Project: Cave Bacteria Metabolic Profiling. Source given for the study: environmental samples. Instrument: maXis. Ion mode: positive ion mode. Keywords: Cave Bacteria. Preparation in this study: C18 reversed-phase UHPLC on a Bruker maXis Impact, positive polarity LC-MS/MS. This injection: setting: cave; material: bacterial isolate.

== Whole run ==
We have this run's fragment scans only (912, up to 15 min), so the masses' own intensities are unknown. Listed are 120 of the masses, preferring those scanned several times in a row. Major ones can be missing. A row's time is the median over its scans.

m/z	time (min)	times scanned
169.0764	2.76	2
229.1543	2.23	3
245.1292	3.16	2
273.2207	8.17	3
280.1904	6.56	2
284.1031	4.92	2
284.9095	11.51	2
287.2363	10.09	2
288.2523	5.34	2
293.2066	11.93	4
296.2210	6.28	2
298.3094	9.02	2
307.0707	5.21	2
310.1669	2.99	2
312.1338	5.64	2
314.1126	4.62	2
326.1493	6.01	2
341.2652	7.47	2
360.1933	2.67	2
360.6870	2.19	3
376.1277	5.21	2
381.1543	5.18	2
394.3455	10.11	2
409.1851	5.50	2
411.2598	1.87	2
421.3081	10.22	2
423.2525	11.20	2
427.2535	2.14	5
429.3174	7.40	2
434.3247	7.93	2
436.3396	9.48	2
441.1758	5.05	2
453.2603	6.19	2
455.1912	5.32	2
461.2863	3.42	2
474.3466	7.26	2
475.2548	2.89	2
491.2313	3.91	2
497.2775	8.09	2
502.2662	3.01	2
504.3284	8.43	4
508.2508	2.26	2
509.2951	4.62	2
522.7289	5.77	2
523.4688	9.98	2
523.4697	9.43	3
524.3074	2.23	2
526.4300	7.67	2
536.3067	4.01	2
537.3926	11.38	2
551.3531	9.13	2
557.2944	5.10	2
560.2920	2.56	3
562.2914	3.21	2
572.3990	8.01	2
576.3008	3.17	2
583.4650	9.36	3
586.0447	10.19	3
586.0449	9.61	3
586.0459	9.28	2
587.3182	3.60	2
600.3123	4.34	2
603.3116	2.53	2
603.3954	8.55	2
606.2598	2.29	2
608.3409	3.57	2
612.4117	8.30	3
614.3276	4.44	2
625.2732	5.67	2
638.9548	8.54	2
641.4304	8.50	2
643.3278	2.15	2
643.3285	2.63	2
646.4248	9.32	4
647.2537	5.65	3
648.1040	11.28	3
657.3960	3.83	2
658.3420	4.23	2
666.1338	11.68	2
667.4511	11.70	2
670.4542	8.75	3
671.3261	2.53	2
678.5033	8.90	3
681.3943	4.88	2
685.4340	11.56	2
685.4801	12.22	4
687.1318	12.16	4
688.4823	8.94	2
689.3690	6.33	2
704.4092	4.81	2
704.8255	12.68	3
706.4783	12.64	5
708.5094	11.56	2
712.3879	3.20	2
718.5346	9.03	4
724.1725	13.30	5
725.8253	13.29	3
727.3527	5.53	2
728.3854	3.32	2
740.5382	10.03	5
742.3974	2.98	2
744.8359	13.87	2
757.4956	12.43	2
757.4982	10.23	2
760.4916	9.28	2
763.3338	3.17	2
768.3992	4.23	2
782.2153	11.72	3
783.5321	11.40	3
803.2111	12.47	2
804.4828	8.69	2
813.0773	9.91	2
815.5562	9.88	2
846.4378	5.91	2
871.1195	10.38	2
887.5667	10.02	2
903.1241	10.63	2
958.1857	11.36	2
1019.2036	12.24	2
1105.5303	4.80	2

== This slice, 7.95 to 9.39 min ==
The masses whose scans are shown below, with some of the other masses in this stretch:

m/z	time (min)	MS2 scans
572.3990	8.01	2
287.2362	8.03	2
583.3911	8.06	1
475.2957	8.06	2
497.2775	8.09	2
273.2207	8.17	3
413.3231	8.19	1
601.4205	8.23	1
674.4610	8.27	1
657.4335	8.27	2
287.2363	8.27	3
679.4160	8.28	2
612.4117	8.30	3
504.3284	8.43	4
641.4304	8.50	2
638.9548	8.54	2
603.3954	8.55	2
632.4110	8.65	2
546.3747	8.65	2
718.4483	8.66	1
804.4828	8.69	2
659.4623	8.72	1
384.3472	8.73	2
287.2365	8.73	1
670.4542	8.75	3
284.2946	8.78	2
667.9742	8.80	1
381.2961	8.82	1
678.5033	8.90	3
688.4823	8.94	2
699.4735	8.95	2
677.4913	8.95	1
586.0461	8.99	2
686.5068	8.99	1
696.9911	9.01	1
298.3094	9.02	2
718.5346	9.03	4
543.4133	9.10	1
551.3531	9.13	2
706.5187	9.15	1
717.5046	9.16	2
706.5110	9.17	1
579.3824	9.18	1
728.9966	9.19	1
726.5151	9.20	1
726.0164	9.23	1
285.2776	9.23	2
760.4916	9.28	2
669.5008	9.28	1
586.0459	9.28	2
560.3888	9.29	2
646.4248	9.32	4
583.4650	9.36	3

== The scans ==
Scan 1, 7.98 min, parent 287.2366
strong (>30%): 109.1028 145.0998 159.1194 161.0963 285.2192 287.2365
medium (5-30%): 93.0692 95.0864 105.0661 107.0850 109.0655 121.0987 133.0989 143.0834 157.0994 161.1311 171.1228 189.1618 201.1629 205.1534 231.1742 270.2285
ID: The ion is C20H31O+. Confidence 0.98.

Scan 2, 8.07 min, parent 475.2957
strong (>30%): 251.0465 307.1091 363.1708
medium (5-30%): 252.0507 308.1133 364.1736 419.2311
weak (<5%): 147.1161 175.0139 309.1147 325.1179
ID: Likely formula C28H43O4P ([M+H]+, ion C28H44O4P+). Confidence 0.90.

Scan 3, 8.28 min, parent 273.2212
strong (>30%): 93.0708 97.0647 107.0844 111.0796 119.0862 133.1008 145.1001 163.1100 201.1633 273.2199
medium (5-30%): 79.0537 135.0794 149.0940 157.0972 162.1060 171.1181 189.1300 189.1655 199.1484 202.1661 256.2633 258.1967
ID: The ion is C19H29O+. Confidence 0.96.
Possible structures for C19H28O [M+H]+ (probability): CC1=CCC2C3CCC4CC(=O)CC4(C)C3CCC12C 0.10; not listed 0.90

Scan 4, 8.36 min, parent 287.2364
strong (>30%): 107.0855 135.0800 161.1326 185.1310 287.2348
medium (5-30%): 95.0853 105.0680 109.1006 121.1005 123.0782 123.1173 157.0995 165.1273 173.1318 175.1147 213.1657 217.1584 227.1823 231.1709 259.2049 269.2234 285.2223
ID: The ion is C20H31O+. Confidence 0.99.
Possible structures for C20H30O [M+H]+ (probability): CC(=O)C1=C2CC(C)=CC3C(C(C)C)CCC3(C)C2CC1 0.08; C=C1C(=O)CC2=C(C(C)C)CCC2(C)CC2C(C)CCC12 0.03; not listed 0.89

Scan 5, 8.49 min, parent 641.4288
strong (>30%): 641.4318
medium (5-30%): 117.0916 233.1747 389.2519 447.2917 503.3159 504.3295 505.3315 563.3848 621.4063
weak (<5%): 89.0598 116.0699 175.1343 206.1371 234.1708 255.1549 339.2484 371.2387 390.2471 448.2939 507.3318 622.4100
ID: Precursor loses C6H6 to 563.3848. By mass alone: 116.0699 C5H10NO2+, 89.0598 C4H9O2+. Often a marker: 89.0598 (polyethylene glycol unit); isomers are possible.

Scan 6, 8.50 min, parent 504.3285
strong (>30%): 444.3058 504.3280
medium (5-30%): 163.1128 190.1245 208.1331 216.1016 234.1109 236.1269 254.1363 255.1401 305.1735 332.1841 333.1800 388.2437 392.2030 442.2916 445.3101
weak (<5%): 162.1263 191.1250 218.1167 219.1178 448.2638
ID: Likely formula C27H47NO6 ([M+Na]+, ion C27H47NNaO6+). Confidence 0.92.

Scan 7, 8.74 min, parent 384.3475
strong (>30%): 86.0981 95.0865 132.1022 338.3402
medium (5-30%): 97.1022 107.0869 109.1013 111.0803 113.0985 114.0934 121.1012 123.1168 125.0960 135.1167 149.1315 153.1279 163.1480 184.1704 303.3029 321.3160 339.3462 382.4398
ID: Likely formula C23H45NO3 ([M+H]+, ion C23H46NO3+). Confidence 0.87.
Possible structures for C23H45NO3 [M+H]+ (probability): 2-(heptadecanoylamino)-4-methylpentanoic acid, CCCCCCCCCCCCCCCCC(=O)NC(CC(C)C)C(=O)O (in silico) 0.06; N-Stearoyl valine, CCCCCCCCCCCCCCCCCC(=O)NC(C(=O)O)C(C)C 0.05; 23-amino-23-oxotricosanoic acid, NC(=O)CCCCCCCCCCCCCCCCCCCCCC(=O)O 0.03; not listed 0.86

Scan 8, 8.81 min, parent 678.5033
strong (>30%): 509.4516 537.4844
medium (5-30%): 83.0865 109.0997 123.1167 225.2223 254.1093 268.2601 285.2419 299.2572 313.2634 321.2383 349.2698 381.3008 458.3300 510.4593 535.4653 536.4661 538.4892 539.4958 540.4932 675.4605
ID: Fragments are those of a phosphatidylethanolamine. Mass fits PE 31:0, C36H72NO8P, as [M+H]+.

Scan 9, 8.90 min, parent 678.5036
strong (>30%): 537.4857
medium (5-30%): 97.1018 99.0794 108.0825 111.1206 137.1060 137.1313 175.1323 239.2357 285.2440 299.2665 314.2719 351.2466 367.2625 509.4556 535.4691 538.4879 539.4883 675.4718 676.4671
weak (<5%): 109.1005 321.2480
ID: Lipid: PE 31:0 (C36H72NO8P, [M+H]+). Sum composition; the individual chains are not resolved.

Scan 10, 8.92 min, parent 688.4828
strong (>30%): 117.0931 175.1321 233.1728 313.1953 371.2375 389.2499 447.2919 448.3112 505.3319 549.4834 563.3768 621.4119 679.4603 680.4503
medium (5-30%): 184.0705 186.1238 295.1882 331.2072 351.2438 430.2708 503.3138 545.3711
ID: Unassigned.

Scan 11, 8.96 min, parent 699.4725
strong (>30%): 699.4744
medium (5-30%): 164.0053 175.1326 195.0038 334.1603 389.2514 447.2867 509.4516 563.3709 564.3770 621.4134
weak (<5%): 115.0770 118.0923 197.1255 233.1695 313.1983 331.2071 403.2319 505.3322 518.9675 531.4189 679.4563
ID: By mass alone: 115.0770 C6H11O2+.

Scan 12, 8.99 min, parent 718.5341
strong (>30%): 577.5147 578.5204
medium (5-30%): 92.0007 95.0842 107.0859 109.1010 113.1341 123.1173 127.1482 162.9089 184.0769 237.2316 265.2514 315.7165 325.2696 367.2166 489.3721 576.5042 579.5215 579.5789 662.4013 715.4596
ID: The ion is C39H77NO8P+. Confidence 0.93.

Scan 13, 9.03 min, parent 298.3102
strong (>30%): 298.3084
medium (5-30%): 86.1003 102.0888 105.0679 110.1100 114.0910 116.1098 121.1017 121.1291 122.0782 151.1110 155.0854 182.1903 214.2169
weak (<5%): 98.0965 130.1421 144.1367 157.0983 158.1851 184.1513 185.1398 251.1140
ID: Ion formula probably C19H40NO+.

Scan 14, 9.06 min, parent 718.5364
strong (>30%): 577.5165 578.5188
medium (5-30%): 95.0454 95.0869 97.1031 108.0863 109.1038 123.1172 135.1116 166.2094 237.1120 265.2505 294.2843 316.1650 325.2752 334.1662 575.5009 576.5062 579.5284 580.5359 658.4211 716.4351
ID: phosphatidylethanolamine; PE 34:1; C39H76NO8P; [M+H]+.

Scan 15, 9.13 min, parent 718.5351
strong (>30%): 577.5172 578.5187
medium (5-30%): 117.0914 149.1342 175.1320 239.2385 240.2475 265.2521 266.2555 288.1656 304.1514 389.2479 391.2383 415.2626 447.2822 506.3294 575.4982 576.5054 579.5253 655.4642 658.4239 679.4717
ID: phosphatidylethanolamine; PE 34:1; C39H76NO8P; [M+H]+.

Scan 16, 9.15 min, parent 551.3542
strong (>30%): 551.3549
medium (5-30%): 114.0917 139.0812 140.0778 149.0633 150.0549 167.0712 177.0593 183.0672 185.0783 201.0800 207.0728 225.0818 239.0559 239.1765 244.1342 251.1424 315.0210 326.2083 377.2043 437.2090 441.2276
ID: Ion formula probably C29H52NaO8+. A better scan would help confirm this.

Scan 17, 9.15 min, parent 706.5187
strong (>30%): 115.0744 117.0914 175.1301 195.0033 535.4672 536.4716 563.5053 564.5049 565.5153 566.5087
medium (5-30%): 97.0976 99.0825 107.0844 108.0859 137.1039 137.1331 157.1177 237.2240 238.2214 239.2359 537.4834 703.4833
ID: By mass alone: 137.1331 C10H17+.

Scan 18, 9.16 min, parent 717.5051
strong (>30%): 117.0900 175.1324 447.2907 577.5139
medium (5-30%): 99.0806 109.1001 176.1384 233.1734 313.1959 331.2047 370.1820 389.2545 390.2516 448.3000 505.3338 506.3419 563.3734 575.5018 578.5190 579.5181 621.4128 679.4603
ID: Ion formula probably C39H74O9P+. A better scan would help confirm this. Confidence 0.69.
Possible structures for C39H73O9P [M+H]+ (probability): CCCCCCC=CCCCCCCCCCC(=O)OC(COC(=O)CCCCCCCC=CCCCCCC)COP(=O)(O)OCCO 0.13; Phosphatidyl ethanol, CCCCCCC=CCCCCCCCC(=O)OC(COC(=O)CCCCCCCC=CCCCCCCCC)COP(=O)(O)OCCO 0.08; not listed 0.79

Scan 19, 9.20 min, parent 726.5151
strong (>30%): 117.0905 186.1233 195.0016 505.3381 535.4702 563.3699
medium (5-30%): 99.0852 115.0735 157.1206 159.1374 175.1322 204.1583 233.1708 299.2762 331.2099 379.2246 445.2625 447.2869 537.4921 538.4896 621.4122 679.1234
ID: Unknown.

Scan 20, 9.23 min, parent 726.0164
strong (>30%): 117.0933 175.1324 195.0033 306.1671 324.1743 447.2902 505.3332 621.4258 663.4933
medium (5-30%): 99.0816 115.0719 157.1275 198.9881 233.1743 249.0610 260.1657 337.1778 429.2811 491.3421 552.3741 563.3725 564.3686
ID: No annotation.

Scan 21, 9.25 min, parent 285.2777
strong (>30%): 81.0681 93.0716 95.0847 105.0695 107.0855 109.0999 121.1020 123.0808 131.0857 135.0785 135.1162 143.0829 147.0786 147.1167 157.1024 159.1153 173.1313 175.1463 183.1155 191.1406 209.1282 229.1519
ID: Ion formula probably C18H37O2+. A better scan would help confirm this. Much of the strong signal is not assigned to this ion.

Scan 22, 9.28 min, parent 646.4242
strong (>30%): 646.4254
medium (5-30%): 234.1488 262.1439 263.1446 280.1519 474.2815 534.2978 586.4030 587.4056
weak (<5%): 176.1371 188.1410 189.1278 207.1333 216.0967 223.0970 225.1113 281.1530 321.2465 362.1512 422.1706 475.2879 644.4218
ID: Precursor loses C2H4O2 to 586.4030. Ion formula probably C35H61NNaO8+. A better scan would help confirm this. Confidence 0.62.

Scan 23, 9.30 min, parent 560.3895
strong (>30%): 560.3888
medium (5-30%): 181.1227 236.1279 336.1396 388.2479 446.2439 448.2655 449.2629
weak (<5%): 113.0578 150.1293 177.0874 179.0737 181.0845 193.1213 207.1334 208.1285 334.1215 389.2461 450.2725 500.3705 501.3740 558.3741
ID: Precursor loses C2H4O2 to 500.3705. Ion formula probably C31H55NNaO6+. A better scan would help confirm this. Confidence 0.69.

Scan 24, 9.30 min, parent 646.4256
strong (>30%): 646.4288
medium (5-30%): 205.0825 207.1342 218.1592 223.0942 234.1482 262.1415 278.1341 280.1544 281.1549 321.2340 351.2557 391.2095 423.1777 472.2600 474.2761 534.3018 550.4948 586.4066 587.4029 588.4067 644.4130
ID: Precursor loses C2H4O2 to 586.4066. Ion formula probably C35H61NNaO8+. A better scan would help confirm this. Confidence 0.72.

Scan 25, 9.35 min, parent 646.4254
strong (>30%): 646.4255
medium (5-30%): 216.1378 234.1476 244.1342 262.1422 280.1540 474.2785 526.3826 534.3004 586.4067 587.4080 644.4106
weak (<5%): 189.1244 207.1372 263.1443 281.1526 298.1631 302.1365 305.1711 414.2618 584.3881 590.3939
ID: Precursor loses C2H4O2 to 586.4067. Ion formula probably C35H61NNaO8+. A better scan would help confirm this. Confidence 0.72.

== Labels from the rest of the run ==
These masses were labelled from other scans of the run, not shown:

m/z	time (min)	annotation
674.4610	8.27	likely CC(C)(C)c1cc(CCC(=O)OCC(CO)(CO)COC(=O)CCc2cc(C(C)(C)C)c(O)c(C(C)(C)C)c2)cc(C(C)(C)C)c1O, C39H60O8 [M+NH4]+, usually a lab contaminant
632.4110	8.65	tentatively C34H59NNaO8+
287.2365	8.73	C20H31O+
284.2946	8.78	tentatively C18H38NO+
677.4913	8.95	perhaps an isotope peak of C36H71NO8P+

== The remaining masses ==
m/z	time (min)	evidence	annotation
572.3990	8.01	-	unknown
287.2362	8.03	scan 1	C20H31O+
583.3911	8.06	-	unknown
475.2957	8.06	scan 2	probably C28H43O4P [M+H]+
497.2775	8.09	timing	probably [M+Na]+ of the molecule that gives 475.2957 (C28H43O4P)
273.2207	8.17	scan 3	C19H29O+
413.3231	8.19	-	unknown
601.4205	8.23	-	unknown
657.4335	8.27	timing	probably [M+H]+ of the molecule that gives 674.4610 (C39H60O8), usually a lab contaminant
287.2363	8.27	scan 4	C20H31O+
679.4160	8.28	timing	probably [M+Na]+ of the molecule that gives 674.4610 (C39H60O8), usually a lab contaminant
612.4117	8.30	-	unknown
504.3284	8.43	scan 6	probably C27H47NO6 [M+Na]+
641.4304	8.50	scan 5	unknown
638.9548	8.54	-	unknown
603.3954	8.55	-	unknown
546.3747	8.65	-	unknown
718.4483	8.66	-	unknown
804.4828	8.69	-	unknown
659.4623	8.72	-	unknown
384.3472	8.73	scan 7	probably C23H45NO3 [M+H]+
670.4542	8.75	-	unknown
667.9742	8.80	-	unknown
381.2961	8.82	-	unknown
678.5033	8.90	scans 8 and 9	PE 31:0, C36H72NO8P [M+H]+
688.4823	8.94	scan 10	unknown
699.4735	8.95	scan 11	unknown
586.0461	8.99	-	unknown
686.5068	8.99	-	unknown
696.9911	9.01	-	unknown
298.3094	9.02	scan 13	tentatively C19H40NO+
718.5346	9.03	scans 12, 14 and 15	PE 34:1, C39H76NO8P [M+H]+
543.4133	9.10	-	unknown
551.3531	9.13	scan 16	tentatively C29H52NaO8+
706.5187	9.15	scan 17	unknown
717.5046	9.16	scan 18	tentatively C39H74O9P+
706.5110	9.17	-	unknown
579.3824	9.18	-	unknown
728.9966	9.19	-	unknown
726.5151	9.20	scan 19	unknown
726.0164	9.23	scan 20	unknown
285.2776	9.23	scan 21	tentatively C18H37O2+ (the spectrum may be mixed)
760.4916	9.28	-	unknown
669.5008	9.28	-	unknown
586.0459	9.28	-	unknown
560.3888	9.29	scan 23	tentatively C31H55NNaO6+
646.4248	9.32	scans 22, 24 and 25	tentatively C35H61NNaO8+
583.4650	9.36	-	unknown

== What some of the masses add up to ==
- At 8.06 min, 2 masses probably come from one molecule, C28H43O4P: 475.2957 [M+H]+ and 497.2775 [M+Na]+.
- At 8.27 min, 3 masses probably come from one molecule, likely CC(C)(C)c1cc(CCC(=O)OCC(CO)(CO)COC(=O)CCc2cc(C(C)(C)C)c(O)c(C(C)(C)C)c2)cc(C(C)(C)C)c1O (C39H60O8), usually a lab contaminant: 674.4610 [M+NH4]+, 657.4335 [M+H]+ and 679.4160 [M+Na]+.